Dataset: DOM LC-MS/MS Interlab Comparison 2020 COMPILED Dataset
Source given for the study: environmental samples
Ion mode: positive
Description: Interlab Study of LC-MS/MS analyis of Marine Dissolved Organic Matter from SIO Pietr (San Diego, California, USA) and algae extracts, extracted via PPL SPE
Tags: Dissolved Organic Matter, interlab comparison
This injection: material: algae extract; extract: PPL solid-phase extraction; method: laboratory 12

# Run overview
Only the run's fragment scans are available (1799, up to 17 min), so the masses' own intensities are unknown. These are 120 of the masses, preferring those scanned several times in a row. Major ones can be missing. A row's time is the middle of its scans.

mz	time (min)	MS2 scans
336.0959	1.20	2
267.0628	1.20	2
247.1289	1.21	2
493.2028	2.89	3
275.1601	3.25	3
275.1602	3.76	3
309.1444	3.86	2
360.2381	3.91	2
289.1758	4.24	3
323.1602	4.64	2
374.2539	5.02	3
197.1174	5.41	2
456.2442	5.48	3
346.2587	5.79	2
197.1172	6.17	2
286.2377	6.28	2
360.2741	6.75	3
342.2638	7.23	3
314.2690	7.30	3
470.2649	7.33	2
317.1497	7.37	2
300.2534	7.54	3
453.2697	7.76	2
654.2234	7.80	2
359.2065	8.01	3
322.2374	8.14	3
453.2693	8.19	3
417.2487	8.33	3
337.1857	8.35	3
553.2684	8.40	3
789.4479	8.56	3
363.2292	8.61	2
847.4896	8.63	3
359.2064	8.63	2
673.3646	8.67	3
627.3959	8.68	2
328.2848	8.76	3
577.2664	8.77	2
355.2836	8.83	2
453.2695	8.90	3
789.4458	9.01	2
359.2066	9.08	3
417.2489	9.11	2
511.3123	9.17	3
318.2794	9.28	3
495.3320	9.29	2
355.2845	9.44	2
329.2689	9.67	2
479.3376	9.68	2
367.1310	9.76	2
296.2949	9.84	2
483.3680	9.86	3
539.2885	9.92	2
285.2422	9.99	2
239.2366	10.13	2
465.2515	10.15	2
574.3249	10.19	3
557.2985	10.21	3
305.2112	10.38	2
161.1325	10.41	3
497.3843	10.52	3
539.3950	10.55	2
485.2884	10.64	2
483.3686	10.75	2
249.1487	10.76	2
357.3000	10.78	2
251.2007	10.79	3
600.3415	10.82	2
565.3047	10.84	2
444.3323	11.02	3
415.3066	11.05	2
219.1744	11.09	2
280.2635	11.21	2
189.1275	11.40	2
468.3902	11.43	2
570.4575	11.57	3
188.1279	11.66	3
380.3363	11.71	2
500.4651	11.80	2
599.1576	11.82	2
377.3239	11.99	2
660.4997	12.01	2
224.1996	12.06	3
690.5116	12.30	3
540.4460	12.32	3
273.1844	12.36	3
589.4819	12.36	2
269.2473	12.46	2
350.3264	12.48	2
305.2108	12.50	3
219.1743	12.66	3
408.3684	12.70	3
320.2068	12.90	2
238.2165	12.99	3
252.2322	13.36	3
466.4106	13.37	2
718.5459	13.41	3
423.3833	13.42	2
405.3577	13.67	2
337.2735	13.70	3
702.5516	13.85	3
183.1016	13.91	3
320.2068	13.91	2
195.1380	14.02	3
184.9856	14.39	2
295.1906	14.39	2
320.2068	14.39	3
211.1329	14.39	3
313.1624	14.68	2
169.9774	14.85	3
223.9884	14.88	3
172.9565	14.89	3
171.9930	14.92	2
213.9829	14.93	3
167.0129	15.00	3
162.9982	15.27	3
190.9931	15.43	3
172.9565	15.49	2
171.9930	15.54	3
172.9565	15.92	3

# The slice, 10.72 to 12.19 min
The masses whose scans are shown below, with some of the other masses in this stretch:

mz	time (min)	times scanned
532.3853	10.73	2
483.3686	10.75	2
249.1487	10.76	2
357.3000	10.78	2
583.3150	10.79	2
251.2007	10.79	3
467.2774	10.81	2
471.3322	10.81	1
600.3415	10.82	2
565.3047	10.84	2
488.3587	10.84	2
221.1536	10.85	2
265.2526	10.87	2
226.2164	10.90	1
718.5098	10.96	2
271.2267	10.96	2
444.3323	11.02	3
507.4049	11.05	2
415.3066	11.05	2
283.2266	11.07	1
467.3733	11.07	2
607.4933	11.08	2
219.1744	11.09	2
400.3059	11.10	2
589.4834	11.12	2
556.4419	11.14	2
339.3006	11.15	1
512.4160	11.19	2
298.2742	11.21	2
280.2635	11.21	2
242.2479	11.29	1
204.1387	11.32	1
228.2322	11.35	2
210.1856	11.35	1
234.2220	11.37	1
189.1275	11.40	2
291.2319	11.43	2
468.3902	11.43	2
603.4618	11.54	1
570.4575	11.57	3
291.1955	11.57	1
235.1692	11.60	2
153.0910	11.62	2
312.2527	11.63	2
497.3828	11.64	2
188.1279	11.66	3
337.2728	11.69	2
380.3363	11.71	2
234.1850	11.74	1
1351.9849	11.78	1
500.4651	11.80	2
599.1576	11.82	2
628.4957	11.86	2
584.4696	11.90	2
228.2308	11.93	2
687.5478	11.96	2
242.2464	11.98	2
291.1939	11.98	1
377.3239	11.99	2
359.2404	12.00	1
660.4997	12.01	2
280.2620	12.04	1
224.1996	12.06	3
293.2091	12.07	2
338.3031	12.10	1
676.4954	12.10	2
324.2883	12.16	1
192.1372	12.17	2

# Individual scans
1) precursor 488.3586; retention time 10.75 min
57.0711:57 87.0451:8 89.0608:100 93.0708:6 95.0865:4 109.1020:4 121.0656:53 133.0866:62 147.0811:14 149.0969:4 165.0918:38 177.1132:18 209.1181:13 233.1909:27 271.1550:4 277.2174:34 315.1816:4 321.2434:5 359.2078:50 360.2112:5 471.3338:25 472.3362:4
Assigned product ions: 121.0656 C8H9O+, 57.0711 C4H9+. Likely CC(C)(C)CC(C)(C)c1ccc(OCCOCCOCCOCCOCCOCCO)cc1 (C26H46O7, [M+NH4]+). Estimated probability 0.78.
Structure candidates for C26H46O7 [M+NH4]+, most likely first:
CC(C)(C)CC(C)(C)c1ccc(OCCOCCOCCOCCOCCOCCO)cc1, p=78%
something else, p=22%

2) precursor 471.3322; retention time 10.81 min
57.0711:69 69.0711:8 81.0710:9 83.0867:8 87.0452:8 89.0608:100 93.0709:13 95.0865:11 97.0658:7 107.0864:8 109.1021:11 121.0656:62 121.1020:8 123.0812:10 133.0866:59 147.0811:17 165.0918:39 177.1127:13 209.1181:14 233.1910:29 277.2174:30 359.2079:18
Appears at about the same time as scan 1, and the two masses fit one molecule, C26H46O7, as [M+NH4]+ there and [M+H]+ here. That would make the ion C26H47O7+.
Structure candidates for C26H46O7 [M+H]+, most likely first:
CC(C)(C)CC(C)(C)c1ccc(OCCOCCOCCOCCOCCOCCO)cc1, p=47%
CCCCCCCCc1ccc(OCCOCCOCCOCCOCCOCCO)cc1, p=4%
something else, p=49%

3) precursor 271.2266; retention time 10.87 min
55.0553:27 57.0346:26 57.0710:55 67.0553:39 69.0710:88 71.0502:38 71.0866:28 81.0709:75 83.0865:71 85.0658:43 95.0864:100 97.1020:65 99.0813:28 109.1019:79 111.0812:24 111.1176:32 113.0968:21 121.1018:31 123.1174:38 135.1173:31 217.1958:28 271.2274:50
Assigned product ions: 109.1019 C8H13+, 97.1020 C7H13+, 95.0864 C7H11+, 83.0865 C6H11+, 81.0709 C6H9+, 69.0710 C5H9+. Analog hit: FA 16:1 | [M+H-H2O]+ | delta +34.0055 | +H2O2. (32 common, 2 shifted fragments) Ion formula C16H31O3+. Suggests two hydroxyls across a double bond. The link is tentative.

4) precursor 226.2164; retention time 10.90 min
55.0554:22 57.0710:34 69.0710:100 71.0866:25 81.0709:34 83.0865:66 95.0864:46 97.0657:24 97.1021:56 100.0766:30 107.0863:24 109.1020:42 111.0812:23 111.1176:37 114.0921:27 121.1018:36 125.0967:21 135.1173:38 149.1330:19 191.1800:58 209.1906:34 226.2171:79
Peaks explained: 83.0865 C6H11+, 69.0710 C5H9+. Composition C14H28NO+; not identified further. Estimated probability 1.00. Likely class: Fatty Acyls.

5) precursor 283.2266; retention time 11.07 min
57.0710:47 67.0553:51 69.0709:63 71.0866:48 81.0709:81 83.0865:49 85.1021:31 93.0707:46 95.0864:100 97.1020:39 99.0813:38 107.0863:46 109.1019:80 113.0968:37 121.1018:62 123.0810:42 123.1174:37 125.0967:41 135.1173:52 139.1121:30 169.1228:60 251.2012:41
Fragment formulas: 109.1019 C8H13+, 95.0864 C7H11+, 81.0709 C6H9+, 69.0709 C5H9+. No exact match. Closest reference: FA 16:1 ([M+H-H2O]+ 237.2213), shifted by +46.0055 (+CH2O2). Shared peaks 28, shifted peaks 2. Ion formula C17H31O3+. Treat the relationship as a lead only.

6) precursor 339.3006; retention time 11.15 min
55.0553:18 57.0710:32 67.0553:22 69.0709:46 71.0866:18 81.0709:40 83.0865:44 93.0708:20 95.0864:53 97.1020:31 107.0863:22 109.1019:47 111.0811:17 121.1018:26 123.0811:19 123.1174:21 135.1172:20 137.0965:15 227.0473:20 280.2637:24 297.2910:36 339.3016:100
Composition C20H39N2O2+; not identified further. Another ion of the same compound would help confirm this. Estimated probability 0.94.

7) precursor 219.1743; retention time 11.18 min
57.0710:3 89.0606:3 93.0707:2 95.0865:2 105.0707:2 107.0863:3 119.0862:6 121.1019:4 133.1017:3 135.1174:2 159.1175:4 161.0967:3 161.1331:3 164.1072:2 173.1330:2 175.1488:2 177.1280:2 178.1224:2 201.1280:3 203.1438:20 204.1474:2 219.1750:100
Peaks explained: 203.1438 C14H19O+, 119.0862 C9H11+. Composition C15H23O+; not identified further. Estimated probability 1.00.

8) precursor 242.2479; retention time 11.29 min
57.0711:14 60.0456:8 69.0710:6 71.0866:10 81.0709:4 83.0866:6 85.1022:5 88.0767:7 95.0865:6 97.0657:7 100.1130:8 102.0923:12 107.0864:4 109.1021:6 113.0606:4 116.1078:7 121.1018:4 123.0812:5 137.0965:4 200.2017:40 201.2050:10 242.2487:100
Fragments: 200.2017 C12H26NO+, 102.0923 C5H12NO+, 57.0711 C4H9+. Ion C15H32NO+, likely [M+H]+ of C15H31NO; structure open. Estimated probability 0.99.

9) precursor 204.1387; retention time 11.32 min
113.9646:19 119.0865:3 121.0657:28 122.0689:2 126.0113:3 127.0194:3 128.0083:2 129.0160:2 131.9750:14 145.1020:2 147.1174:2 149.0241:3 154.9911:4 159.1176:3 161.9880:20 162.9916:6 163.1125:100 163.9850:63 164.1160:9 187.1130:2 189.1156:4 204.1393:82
Ion formula probably C13H18NO+. Estimated probability 0.79.

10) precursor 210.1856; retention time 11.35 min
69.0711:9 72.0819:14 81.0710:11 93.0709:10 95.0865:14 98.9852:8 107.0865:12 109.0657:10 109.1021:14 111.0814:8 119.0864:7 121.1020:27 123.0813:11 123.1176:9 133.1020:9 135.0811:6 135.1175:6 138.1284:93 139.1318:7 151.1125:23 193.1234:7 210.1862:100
Fragments: 151.1125 C10H15O+, 138.1284 C9H16N+. Composition C13H24NO+; not identified further. Estimated probability 0.93.

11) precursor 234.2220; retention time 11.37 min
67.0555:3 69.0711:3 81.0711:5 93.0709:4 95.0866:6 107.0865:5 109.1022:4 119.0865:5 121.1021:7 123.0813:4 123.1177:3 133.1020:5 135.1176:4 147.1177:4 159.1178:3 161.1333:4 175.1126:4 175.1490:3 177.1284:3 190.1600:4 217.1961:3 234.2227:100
Composition C16H28N+; not identified further. Estimated probability 0.97.

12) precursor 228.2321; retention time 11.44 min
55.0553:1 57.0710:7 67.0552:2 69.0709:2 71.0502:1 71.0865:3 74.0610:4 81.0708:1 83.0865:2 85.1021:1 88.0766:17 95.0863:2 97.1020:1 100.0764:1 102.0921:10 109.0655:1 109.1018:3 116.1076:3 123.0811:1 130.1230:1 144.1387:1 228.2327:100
Peaks explained: 116.1076 C6H14NO+, 102.0921 C5H12NO+, 88.0766 C4H10NO+, 74.0610 C3H8NO+, 71.0865 C5H11+, 57.0710 C4H9+. Tetradecanamide, CCCCCCCCCCCCCC(N)=O or a close isomer (C14H29NO, [M+H]+). Estimated probability 0.92.

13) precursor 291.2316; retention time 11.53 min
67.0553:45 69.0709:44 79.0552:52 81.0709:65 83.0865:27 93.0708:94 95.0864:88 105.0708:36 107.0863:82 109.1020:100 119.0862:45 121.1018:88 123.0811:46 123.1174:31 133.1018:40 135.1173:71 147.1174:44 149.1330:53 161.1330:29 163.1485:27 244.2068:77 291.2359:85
Assigned product ions: 149.1330 C11H17+, 109.1020 C8H13+, 107.0863 C8H11+, 95.0864 C7H11+, 93.0708 C7H9+, 81.0709 C6H9+. [M+H]+ of C19H30O2. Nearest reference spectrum Dihydrotestosterone, CC12CCC3C(CCC4CC(=O)CCC43C)C1CCC2O; the fit is partial, so an isomer is as likely. Alternative with the same formula: Androsterone (CC12CCC3C(CCC4CC(O)CCC43C)C1CCC2=O).

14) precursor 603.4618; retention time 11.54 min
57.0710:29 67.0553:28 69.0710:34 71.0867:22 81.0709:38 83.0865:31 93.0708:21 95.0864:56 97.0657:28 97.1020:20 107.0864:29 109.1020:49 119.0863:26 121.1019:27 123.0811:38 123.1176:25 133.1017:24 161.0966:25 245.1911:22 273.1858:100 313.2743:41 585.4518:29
Fragment formulas: 273.1858 C18H25O2+, 109.1020 C8H13+, 95.0864 C7H11+. Composition C37H63O6+; not identified further. Estimated probability 0.98.

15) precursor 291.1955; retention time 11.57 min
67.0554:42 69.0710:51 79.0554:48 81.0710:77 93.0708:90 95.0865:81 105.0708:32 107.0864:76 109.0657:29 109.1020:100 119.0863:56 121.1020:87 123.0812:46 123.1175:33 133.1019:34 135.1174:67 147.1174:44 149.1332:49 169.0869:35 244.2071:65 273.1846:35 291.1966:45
Fragments: 109.1020 C8H13+, 95.0865 C7H11+, 93.0708 C7H9+, 81.0710 C6H9+. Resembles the [M+H]+ spectrum of FA 18:4 (m/z 277.2162); the precursor differs by +O -H2. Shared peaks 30, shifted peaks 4. So [M+H]+ of C18H26O3. Likely change: CH2 oxidized to a carbonyl. The link is tentative.

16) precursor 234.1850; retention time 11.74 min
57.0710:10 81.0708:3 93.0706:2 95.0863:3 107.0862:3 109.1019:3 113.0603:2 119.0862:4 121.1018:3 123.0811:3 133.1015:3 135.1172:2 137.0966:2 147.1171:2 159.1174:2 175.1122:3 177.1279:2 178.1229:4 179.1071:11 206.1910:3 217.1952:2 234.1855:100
Neutral losses: CO to 206.1910, C4H8 to 178.1229, C3H9N to 175.1122. Fragments with one fitting formula: 119.0862 C9H11+, 109.1019 C8H13+, 107.0862 C8H11+, 95.0863 C7H11+, 81.0708 C6H9+.

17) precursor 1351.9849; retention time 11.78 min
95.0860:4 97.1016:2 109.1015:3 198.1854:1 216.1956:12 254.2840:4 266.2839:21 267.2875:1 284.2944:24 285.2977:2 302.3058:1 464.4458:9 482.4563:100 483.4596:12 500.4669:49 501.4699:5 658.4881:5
Ion formula probably C72H139N2O20+. Another ion of the same compound would help confirm this.

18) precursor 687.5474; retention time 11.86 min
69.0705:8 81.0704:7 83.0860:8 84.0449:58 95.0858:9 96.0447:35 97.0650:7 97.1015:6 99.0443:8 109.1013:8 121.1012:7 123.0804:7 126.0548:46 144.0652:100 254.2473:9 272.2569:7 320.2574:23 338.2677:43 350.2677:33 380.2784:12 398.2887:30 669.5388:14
Fragments with one fitting formula: 109.1013 C8H13+, 96.0447 C5H6NO+, 95.0858 C7H11+, 84.0449 C4H6NO+, 83.0860 C6H11+.

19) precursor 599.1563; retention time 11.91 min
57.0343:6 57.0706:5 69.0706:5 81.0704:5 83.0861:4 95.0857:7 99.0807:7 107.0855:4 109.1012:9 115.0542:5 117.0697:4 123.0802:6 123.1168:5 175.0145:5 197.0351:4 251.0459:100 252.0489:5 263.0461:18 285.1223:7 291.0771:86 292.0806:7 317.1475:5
Assigned ions: 291.0771 C8H21O7P2+, 251.0459 C5H17O7P2+. Ion C30H33O9P2+, likely [M+H]+ of C30H32O9P2; structure open. Estimated probability 0.94.
Structure candidates for C30H32O9P2 [M+H]+, most likely first:
CC(COP(=O)(Oc1ccccc1)Oc1ccccc1)OC(C)COP(=O)(Oc1ccccc1)Oc1ccccc1, p=11%
O=P(OCCCOCCCOP(=O)(Oc1ccccc1)Oc1ccccc1)(Oc1ccccc1)Oc1ccccc1 (in silico), p=6%
CC(COCC(C)OP(=O)(Oc1ccccc1)Oc1ccccc1)OP(=O)(Oc1ccccc1)Oc1ccccc1 (in silico), p=4%
something else, p=79%

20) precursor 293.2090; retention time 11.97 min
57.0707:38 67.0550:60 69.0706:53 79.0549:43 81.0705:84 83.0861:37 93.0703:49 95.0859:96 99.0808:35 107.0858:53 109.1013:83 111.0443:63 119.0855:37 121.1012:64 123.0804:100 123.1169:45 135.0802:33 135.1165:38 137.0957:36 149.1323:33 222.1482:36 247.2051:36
Neutral losses: CH2O2 to 247.2051. Fragment formulas: 111.0443 C6H7O2+, 109.1013 C8H13+, 95.0859 C7H11+, 81.0705 C6H9+. Ion formula probably C18H29O3+. Estimated probability 0.80.

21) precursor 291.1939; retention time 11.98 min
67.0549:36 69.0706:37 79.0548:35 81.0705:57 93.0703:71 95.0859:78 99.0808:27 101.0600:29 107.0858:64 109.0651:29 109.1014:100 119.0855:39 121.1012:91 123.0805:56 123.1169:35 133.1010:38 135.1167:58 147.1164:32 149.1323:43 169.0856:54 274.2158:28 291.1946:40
Assigned product ions: 109.1014 C8H13+, 107.0858 C8H11+, 95.0859 C7H11+, 93.0703 C7H9+. Composition C18H27O3+; not identified further. Estimated probability 0.99.

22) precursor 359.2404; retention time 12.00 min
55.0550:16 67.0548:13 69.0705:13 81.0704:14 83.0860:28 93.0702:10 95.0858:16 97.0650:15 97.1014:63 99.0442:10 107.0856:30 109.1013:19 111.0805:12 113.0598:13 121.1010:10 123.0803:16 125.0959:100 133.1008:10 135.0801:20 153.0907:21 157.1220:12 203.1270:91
Fragments with one fitting formula: 97.1014 C7H13+, 95.0858 C7H11+, 83.0860 C6H11+, 81.0704 C6H9+, 55.0550 C4H7+.

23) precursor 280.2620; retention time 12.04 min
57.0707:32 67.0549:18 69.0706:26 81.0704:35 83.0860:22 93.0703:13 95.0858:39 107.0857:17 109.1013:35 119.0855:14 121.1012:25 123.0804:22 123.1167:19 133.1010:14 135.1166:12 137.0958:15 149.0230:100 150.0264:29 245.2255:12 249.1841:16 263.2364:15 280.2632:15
Neutral losses: NH3 to 263.2364, H2O + NH3 to 245.2255. Fragments with one fitting formula: 109.1013 C8H13+, 95.0858 C7H11+, 69.0706 C5H9+, 67.0549 C5H7+, 57.0707 C4H9+.

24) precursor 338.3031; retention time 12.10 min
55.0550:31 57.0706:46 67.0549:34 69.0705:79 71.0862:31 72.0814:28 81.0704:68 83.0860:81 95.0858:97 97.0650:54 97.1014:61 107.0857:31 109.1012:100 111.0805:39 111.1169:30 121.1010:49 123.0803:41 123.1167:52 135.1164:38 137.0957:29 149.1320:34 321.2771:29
Composition C19H41NNaO2+; not identified further. Another ion of the same compound would help confirm this. Estimated probability 0.95.

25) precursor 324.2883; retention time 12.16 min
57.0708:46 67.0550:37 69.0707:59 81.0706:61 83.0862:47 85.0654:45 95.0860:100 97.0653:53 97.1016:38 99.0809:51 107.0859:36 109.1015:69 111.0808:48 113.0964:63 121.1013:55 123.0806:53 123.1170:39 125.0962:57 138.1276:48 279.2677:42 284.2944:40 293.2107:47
Composition C20H38NO2+; not identified further. Another ion of the same compound would help confirm this. Estimated probability 0.92.

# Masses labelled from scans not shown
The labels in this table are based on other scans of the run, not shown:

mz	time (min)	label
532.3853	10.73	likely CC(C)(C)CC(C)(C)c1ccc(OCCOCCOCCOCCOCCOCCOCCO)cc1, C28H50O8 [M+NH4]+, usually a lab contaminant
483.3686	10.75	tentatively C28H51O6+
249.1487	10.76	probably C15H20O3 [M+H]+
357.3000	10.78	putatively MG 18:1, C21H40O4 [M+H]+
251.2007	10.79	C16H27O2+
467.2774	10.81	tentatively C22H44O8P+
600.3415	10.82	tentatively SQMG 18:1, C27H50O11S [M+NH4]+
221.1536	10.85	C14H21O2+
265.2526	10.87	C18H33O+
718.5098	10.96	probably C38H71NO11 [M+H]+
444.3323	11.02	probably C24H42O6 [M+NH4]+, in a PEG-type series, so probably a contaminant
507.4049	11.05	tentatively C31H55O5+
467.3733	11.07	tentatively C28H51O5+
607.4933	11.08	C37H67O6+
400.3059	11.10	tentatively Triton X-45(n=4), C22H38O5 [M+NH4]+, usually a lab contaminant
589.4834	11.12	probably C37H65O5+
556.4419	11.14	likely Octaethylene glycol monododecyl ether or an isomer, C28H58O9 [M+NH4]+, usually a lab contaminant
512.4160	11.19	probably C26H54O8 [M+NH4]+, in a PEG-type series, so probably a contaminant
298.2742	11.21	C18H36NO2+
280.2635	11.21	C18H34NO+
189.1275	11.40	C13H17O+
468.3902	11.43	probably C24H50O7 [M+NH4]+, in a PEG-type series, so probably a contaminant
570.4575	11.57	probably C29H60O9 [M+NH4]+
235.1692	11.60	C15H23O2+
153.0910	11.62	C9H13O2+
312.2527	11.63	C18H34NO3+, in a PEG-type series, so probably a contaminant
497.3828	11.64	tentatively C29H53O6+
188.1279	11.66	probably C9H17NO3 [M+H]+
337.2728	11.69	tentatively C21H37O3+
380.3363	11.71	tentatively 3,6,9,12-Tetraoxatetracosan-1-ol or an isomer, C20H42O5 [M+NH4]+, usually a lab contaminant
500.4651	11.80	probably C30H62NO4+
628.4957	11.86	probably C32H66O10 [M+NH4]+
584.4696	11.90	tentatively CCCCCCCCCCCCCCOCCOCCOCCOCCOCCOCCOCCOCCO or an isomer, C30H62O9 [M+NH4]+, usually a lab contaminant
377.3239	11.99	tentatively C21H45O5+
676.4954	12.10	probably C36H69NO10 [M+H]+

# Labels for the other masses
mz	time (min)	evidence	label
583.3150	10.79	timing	probably [M+H]+ of the molecule that gives 600.3415 (tentatively SQMG 18:1)
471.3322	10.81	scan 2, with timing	probably [M+H]+ of the molecule that gives 488.3587 (C26H46O7), usually a lab contaminant
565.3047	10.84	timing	probably [M+H-H2O]+ of the molecule that gives 600.3415 (tentatively SQMG 18:1)
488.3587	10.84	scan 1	likely CC(C)(C)CC(C)(C)c1ccc(OCCOCCOCCOCCOCCOCCO)cc1, C26H46O7 [M+NH4]+, usually a lab contaminant
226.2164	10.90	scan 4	C14H28NO+
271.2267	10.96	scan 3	C16H31O3+
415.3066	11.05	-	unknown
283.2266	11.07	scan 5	C17H31O3+
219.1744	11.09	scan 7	C15H23O+
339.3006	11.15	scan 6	probably C20H39N2O2+
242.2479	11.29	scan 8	probably C15H31NO [M+H]+
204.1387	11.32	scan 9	tentatively C13H18NO+
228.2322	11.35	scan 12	Tetradecanamide or an isomer, C14H29NO [M+H]+, usually a lab contaminant
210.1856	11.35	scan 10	C13H24NO+
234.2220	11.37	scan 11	C16H28N+
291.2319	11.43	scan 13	tentatively Dihydrotestosterone or an isomer, C19H30O2 [M+H]+
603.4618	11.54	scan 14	C37H63O6+
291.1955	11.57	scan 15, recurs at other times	probably C18H26O3 [M+H]+ (perhaps background, or a peak's tail)
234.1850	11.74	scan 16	unknown
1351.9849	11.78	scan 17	tentatively C72H139N2O20+
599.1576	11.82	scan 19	probably C30H32O9P2 [M+H]+
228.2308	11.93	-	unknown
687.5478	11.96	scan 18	unknown
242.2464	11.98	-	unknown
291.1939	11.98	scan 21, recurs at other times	C18H27O3+ (perhaps background, or a peak's tail)
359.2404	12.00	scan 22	unknown
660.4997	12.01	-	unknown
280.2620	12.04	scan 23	unknown
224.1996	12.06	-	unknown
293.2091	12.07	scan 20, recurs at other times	tentatively C18H29O3+ (perhaps background, or a peak's tail)
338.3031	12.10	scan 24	probably C19H41NNaO2+
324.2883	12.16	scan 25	probably C20H38NO2+
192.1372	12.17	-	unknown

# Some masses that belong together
- At 10.82 min, 3 masses probably come from one molecule, tentatively SQMG 18:1 (C27H50O11S): 600.3415 [M+NH4]+, 583.3150 [M+H]+ and 565.3047 [M+H-H2O]+.
- At 10.84 min, 2 masses probably come from one molecule, likely CC(C)(C)CC(C)(C)c1ccc(OCCOCCOCCOCCOCCOCCO)cc1 (C26H46O7), usually a lab contaminant: 488.3587 [M+NH4]+ and 471.3322 [M+H]+.